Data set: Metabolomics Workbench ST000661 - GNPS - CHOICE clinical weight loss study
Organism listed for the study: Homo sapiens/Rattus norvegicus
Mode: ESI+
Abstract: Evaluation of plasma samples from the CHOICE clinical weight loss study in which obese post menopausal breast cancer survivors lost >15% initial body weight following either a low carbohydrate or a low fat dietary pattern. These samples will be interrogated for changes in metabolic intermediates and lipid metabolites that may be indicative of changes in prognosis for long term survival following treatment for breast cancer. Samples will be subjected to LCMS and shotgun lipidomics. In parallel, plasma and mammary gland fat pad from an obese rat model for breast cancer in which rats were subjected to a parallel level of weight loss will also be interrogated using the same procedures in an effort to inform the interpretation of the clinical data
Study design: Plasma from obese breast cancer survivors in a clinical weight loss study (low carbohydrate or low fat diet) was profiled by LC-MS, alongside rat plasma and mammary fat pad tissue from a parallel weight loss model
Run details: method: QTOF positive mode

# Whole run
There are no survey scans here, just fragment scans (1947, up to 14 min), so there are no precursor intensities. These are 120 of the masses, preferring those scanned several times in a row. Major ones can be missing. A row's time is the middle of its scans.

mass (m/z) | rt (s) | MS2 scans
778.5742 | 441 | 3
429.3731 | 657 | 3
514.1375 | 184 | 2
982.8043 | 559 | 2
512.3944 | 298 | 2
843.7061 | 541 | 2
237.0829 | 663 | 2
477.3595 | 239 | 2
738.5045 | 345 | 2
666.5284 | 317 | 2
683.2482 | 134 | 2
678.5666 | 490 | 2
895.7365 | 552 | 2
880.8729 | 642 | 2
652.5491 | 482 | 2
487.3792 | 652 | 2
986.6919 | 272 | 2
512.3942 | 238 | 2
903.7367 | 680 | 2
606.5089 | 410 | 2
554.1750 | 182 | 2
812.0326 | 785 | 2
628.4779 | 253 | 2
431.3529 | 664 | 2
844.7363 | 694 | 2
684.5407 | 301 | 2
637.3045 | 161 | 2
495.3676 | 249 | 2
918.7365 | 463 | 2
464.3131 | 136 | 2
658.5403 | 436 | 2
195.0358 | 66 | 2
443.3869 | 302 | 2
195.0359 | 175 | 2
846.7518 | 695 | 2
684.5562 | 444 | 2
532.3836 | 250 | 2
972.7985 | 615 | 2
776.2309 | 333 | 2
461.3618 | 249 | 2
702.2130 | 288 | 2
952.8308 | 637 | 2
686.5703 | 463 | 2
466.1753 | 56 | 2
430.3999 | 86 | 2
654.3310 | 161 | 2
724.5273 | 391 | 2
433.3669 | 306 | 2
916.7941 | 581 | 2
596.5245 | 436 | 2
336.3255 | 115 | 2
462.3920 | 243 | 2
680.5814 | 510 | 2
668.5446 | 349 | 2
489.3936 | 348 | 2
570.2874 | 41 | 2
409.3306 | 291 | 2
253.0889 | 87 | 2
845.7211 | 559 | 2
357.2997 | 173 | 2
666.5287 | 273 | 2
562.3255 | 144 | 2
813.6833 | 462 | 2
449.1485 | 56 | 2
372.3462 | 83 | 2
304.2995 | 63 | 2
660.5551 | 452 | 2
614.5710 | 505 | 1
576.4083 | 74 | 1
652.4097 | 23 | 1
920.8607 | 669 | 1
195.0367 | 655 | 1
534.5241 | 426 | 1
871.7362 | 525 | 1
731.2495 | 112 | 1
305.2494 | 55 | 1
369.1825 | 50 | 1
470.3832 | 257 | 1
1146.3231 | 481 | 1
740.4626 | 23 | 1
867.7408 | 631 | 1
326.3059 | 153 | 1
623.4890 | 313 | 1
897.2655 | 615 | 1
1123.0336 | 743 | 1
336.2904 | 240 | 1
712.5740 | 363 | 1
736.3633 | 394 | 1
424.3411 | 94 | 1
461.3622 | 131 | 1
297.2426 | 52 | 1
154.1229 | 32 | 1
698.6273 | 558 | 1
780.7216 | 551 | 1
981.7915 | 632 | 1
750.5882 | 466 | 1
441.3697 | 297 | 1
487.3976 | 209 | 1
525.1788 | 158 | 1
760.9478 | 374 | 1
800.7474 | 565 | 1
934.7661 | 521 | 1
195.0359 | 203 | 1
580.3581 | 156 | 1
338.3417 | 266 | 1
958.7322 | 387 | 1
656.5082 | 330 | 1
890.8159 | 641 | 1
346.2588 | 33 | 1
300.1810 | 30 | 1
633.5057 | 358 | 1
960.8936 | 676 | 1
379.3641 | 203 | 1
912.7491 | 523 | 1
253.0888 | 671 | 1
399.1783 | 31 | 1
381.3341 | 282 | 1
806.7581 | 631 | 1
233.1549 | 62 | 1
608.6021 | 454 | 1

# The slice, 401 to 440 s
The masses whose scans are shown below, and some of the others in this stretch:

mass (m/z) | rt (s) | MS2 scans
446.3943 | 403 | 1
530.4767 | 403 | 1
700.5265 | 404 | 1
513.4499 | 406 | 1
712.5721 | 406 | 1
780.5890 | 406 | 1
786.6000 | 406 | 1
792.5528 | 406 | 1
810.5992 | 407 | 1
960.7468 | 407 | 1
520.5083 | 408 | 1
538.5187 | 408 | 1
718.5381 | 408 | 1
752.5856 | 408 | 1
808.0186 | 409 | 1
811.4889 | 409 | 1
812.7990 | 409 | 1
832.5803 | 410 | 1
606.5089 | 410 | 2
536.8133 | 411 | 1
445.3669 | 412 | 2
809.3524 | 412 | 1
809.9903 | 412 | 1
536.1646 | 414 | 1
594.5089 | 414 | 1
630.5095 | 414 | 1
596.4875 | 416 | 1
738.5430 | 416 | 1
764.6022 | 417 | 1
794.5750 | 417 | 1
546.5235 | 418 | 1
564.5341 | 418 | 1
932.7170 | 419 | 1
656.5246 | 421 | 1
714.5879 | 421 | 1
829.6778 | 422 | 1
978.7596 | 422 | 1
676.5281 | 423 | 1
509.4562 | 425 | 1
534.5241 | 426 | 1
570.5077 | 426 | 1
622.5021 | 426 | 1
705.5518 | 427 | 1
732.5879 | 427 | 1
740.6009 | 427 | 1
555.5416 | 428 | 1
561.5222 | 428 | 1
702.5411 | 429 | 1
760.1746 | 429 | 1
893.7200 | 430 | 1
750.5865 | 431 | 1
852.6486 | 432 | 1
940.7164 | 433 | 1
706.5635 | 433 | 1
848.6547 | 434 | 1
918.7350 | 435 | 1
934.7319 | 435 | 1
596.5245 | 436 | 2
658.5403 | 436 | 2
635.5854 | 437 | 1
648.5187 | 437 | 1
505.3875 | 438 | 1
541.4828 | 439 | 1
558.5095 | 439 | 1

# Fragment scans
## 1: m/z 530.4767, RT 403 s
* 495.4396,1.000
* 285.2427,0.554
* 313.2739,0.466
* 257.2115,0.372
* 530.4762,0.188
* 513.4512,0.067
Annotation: DG 28:0, C31H60O5, [M+NH4]+; diacylglycerol by its class-specific fragments.
Peaks: 257.2115 C15H29O3+; 285.2427 C17H33O3+; 313.2739 C19H37O3+; 495.4396 C31H59O4+ (H2O + NH3 lost); 513.4512 C31H61O5+ (NH3 lost); 530.4762 C31H64NO5+ precursor

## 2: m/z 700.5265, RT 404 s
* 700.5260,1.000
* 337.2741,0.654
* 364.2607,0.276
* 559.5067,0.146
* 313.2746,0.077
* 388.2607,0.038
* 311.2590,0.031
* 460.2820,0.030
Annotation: Tentatively the lipid PE O-34:3 (C39H74NO7P, [M+H]+). Estimated probability 0.57.
Peaks: 311.2590 C19H35O3+; 313.2746 C19H37O3+; 337.2741 C21H37O3+; 364.2607 C18H39NO4P+; 388.2607 C20H39NO4P+; 460.2820 C23H43NO6P+; 700.5260 C39H75NO7P+ precursor

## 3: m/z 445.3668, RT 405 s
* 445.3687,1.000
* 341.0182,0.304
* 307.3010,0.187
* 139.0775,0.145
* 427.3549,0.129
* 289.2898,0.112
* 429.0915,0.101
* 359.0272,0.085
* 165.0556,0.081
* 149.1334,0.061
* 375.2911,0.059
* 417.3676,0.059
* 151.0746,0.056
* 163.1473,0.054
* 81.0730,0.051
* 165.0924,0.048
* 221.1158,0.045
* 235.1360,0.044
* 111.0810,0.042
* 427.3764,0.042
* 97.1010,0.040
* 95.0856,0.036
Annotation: The ion is C29H49O3+. A better scan would help confirm this.

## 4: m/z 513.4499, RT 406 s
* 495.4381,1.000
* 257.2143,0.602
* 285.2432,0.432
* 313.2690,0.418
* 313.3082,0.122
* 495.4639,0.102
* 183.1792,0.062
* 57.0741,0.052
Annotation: Appears at about the same time as scan 1, and together they fit one molecule, C31H60O5, as [M+NH4]+ there and [M+H]+ here. So this ion is probably C31H61O5+.

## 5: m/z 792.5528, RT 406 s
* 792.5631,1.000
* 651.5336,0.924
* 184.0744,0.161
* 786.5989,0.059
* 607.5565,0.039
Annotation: The ion is C45H79NO8P+.

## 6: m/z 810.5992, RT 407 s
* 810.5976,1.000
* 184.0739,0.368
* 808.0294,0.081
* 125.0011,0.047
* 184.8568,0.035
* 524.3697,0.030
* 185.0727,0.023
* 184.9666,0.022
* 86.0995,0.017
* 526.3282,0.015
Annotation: Lipid: PC 38:4 (C46H84NO8P, [M+H]+).
Peaks: 125.0011 C2H6O4P+; 184.0739 C5H15NO4P+; 524.3697 C26H55NO7P+; 526.3282 C28H49NO6P+; 810.5976 C46H85NO8P+ precursor

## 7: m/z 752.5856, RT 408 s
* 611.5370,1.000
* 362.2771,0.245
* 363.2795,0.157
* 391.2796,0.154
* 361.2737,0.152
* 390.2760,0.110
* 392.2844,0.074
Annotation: Ion formula probably C40H82NO11+. The call may need more than this one scan.

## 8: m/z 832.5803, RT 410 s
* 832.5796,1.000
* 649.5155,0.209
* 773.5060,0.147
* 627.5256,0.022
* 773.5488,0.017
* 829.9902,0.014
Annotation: Elutes with scan 6, and together they fit one molecule, C46H84NO8P, as [M+H]+ there and [M+Na]+ here. So this ion is probably C46H84NNaO8P+.

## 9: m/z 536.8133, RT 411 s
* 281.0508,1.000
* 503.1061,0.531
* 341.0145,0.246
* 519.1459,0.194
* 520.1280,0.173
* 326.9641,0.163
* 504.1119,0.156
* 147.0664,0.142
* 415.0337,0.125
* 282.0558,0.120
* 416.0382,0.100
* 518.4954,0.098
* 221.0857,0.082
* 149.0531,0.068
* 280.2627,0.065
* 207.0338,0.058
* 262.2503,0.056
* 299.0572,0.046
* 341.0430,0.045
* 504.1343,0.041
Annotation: Likely siloxane background ion. Estimated probability 0.95.

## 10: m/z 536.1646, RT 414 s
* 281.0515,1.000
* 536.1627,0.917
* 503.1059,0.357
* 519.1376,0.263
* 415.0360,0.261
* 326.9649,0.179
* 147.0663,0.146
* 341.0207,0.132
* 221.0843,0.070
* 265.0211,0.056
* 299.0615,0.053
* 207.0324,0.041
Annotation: Likely siloxane background ion. Estimated probability 0.95.

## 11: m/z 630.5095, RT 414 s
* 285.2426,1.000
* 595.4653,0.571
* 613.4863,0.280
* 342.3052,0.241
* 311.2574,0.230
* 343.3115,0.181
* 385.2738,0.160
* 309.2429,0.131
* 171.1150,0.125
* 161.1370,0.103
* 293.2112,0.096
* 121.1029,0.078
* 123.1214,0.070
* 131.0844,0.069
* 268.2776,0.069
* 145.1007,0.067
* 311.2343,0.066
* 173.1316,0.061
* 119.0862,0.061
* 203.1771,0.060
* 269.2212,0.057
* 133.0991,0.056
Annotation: Ion formula probably C39H68NO5+.
Peaks: 119.0862 C9H11+; 145.1007 C11H13+; 285.2426 C17H33O3+; 293.2112 C18H29O3+; 309.2429 C19H33O3+; 311.2574 C19H35O3+; 385.2738 C25H37O3+; 613.4863 C39H65O5+ (NH3 lost)

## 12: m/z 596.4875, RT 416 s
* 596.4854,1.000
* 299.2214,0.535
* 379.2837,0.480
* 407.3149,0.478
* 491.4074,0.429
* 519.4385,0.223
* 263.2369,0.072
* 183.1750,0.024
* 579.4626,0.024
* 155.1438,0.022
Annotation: [M+NH4]+ of TG 32:2, C35H62O6 (rule-based lipid annotation). Only the total of carbons and double bonds is known.
Peaks: 155.1438 C10H19O+; 183.1750 C12H23O+; 263.2369 C18H31O+; 299.2214 C17H31O4+; 379.2837 C23H39O4+; 407.3149 C25H43O4+; 579.4626 C35H63O6+ (NH3 lost); 596.4854 C35H66NO6+ precursor

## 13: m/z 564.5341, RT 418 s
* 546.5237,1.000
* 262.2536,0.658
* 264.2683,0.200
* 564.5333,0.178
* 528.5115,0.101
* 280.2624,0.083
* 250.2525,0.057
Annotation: Tentatively the lipid Cer 36:2;O2 (C36H69NO3, [M+H]+). Estimated probability 0.58.
Peaks: 250.2525 C17H32N+; 262.2536 C18H32N+; 264.2683 C18H34N+; 546.5237 C36H68NO2+ (H2O lost); 564.5333 C36H70NO3+ precursor

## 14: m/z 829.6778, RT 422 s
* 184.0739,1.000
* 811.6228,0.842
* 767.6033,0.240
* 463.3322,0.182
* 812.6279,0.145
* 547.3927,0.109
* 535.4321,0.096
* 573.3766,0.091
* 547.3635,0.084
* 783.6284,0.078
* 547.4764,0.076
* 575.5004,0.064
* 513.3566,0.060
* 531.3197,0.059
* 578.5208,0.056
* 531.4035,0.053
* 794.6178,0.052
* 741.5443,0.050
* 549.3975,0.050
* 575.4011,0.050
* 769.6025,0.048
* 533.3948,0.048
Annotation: Ion formula probably C47H94N2O7P+.

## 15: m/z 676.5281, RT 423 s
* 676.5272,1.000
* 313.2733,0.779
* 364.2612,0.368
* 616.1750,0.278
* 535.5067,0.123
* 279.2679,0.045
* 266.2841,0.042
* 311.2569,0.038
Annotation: Tentatively the lipid PE O-32:1 (C37H74NO7P, [M+H]+). Estimated probability 0.60.
Peaks: 266.2841 C18H36N+; 279.2679 C19H35O+; 313.2733 C19H37O3+; 364.2612 C18H39NO4P+; 676.5272 C37H75NO7P+ precursor

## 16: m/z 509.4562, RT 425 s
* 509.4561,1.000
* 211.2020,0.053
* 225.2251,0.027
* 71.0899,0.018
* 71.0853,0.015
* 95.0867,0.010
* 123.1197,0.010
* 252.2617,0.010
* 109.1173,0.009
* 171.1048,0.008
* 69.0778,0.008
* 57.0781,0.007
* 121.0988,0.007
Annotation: By mass alone: 95.0867 C7H11+, 71.0853 C5H11+.

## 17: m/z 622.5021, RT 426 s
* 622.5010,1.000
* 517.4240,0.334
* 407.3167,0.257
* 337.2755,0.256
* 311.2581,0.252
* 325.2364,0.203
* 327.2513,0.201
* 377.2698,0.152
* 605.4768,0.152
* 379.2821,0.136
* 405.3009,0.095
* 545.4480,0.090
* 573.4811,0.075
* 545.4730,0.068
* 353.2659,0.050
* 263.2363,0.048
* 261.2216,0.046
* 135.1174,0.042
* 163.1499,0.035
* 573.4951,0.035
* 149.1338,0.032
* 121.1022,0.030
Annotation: Neutral losses: NH3 to 605.4768. By mass alone: 149.1338 C11H17+, 135.1174 C10H15+, 121.1022 C9H13+.

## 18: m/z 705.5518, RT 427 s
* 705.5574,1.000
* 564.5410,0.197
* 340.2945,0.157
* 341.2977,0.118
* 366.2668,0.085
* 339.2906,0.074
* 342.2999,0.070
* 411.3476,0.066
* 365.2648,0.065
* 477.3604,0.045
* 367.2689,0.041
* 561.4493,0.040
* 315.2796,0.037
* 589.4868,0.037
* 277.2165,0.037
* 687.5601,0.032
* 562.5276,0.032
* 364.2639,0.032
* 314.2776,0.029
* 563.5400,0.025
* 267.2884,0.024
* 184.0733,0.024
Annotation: Ion formula probably C38H78N2O7P+. Estimated probability 0.72.
Peaks: 184.0733 C5H15NO4P+; 277.2165 C18H29O2+; 315.2796 C21H35N2+; 339.2906 C21H39O3+; 342.2999 C20H40NO3+; 366.2668 C21H36NO4+; 411.3476 C25H47O4+; 563.5400 C37H71O3+; 705.5574 C38H78N2O7P+ precursor

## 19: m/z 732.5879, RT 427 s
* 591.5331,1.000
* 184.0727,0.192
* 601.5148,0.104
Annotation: Ion formula probably C41H83NO7P+. Estimated probability 0.77.
Peaks: 591.5331 C38H71O4+

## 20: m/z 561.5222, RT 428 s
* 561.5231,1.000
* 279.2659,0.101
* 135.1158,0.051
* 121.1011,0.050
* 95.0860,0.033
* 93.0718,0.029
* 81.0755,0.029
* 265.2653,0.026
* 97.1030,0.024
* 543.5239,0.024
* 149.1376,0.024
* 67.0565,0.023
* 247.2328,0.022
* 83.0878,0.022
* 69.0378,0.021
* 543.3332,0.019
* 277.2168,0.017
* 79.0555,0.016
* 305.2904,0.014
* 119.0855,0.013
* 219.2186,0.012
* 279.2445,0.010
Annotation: By mass alone: 121.1011 C9H13+, 119.0855 C9H11+, 95.0860 C7H11+.

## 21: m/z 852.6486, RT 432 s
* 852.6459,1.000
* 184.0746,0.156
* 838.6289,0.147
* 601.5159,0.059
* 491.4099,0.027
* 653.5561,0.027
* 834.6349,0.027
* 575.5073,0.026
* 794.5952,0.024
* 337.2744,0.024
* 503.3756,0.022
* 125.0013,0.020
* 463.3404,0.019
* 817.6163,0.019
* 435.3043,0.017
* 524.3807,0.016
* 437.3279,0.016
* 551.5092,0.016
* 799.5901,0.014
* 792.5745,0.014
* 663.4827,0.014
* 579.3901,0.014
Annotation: Ion formula probably C49H91NO8P+. Estimated probability 0.74.
Peaks: 184.0746 C5H15NO4P+; 337.2744 C21H37O3+; 437.3279 C26H45O5+; 491.4099 C31H55O4+; 503.3756 C31H51O5+; 551.5092 C38H65NO+•; 575.5073 C37H67O4+; 817.6163 C49H86O7P+ (H2O + NH3 lost); 834.6349 C49H89NO7P+ (H2O lost); 852.6459 C49H91NO8P+ precursor

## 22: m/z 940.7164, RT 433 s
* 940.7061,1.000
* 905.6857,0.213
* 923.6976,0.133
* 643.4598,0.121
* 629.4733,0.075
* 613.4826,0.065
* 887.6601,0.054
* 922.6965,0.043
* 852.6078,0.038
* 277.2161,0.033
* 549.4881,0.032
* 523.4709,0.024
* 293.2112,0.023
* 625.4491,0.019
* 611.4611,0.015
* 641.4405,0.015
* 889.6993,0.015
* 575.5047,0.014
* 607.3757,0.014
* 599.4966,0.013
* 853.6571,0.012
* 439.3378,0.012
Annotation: Neutral losses: NH3 to 923.6976, H2O + NH3 to 905.6857.

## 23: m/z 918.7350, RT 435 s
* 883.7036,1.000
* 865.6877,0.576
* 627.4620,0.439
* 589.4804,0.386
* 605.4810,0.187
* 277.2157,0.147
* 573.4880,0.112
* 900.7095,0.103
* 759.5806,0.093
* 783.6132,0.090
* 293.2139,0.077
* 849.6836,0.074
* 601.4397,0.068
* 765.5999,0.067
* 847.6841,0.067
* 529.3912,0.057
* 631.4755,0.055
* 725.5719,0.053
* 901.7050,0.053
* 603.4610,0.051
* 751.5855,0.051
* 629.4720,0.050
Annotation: Ion formula probably C55H100NO9+.
Peaks: 277.2157 C18H29O2+; 529.3912 C33H53O5+; 573.4880 C37H65O4+; 603.4610 C37H63O6+; 605.4810 C37H65O6+; 759.5806 C46H79O8+; 847.6841 C55H91O6+; 849.6836 C51H93O9+ (C4H7N lost); 883.7036 C55H95O8+ (H2O + NH3 lost); 900.7095 C55H96O9+•

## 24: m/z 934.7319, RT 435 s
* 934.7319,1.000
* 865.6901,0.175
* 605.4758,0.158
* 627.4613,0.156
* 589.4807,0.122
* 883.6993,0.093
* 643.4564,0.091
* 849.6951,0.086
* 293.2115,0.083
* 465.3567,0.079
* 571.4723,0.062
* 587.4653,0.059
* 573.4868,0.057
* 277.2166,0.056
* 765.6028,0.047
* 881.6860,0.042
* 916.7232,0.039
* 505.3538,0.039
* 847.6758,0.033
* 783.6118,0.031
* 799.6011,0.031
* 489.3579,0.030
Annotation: Neutral losses: H2O to 916.7232.

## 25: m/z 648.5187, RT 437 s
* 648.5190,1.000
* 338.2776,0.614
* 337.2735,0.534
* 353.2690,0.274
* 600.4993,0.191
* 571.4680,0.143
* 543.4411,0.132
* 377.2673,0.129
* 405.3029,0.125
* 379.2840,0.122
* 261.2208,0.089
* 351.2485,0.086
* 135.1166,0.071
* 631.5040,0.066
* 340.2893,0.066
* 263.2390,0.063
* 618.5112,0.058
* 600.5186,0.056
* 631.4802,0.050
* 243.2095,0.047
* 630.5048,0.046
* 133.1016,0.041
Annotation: The ion is C39H70NO6+. Estimated probability 0.96.
Peaks: 133.1016 C10H13+; 135.1166 C10H15+; 261.2208 C18H29O+; 263.2390 C18H31O+; 337.2735 C21H37O3+; 353.2690 C21H37O4+; 379.2840 C23H39O4+; 405.3029 C25H41O4+; 543.4411 C35H59O4+; 600.4993 C38H66NO4+ (CH4O2 lost); 618.5112 C38H68NO5+ (CH2O lost); 648.5190 C39H70NO6+ precursor

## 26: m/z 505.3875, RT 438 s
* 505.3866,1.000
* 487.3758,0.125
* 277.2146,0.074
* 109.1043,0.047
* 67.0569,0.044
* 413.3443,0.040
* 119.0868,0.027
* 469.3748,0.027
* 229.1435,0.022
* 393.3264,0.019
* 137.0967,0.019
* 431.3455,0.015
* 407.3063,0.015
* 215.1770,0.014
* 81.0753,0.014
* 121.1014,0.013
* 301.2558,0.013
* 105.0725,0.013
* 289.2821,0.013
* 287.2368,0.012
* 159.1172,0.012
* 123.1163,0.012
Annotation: By mass alone: 159.1172 C12H15+, 137.0967 C9H13O+, 123.1163 C9H15+, 121.1014 C9H13+.

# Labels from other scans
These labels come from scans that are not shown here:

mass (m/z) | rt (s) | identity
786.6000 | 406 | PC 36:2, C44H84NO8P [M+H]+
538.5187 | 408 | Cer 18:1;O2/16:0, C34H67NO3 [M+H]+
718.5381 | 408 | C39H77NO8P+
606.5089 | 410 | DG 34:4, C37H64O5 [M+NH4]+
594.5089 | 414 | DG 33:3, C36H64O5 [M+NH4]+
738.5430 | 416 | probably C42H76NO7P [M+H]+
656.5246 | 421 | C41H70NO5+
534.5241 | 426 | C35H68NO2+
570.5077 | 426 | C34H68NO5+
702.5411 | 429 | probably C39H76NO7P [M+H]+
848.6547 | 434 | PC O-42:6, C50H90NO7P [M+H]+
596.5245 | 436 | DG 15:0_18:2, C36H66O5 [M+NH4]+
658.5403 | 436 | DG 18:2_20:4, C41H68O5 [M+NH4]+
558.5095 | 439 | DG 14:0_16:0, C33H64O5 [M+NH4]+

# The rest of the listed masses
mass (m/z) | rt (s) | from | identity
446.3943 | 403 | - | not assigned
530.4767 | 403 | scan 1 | DG 28:0, C31H60O5 [M+NH4]+
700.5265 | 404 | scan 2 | tentatively PE O-34:3, C39H74NO7P [M+H]+
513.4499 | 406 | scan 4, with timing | probably [M+H]+ of the molecule that gives 530.4767 (DG 28:0)
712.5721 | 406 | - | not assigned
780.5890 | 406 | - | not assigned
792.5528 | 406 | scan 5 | probably C45H79NO8P+
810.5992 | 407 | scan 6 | PC 38:4, C46H84NO8P [M+H]+
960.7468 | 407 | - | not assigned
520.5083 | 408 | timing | probably [M+H-H2O]+ of the molecule that gives 538.5187 (Cer 18:1;O2/16:0)
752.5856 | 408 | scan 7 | tentatively C40H82NO11+
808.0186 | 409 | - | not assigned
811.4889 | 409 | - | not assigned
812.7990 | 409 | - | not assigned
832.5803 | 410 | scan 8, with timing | probably [M+Na]+ of the molecule that gives 810.5992 (PC 38:4)
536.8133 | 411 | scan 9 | probably a siloxane background ion
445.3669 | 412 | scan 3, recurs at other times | probably C29H49O3+ (perhaps background, or a peak's tail)
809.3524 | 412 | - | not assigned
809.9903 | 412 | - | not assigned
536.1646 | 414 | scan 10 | probably a siloxane background ion
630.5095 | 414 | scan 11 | tentatively C39H68NO5+
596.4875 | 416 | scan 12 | TG 32:2, C35H62O6 [M+NH4]+
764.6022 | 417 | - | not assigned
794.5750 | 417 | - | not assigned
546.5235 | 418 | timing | probably [M+H-H2O]+ of the molecule that gives 564.5341 (tentatively Cer 36:2;O2)
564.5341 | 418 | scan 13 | tentatively Cer 36:2;O2, C36H69NO3 [M+H]+
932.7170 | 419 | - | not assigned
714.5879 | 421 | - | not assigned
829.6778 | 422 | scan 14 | tentatively C47H94N2O7P+
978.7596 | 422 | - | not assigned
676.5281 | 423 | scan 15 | tentatively PE O-32:1, C37H74NO7P [M+H]+
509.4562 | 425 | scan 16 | not assigned
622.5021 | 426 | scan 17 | not assigned
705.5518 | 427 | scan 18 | tentatively C38H78N2O7P+
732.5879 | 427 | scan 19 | tentatively C41H83NO7P+
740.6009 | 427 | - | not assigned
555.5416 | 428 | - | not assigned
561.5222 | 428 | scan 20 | not assigned
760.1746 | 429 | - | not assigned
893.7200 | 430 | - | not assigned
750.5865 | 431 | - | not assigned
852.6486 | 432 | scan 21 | tentatively C49H91NO8P+
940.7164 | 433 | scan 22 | not assigned
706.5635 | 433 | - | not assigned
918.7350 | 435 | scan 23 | tentatively C55H100NO9+
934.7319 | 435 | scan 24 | not assigned
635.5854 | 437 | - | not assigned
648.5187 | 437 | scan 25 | C39H70NO6+
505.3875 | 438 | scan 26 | not assigned
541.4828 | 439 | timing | probably [M+H]+ of the molecule that gives 558.5095 (DG 14:0_16:0)

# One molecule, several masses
- At 403 s, 2 masses probably come from one molecule, DG 28:0 (C31H60O5): 530.4767 [M+NH4]+ and 513.4499 [M+H]+.
- At 407 s, 2 masses probably come from one molecule, PC 38:4 (C46H84NO8P): 810.5992 [M+H]+ and 832.5803 [M+Na]+.
- At 408 s, 2 masses probably come from one molecule, Cer 18:1;O2/16:0 (C34H67NO3): 538.5187 [M+H]+ and 520.5083 [M+H-H2O]+.
- At 418 s, 2 masses probably come from one molecule, tentatively Cer 36:2;O2 (C36H69NO3): 564.5341 [M+H]+ and 546.5235 [M+H-H2O]+.
- At 439 s, 2 masses probably come from one molecule, DG 14:0_16:0 (C33H64O5): 558.5095 [M+NH4]+ and 541.4828 [M+H]+.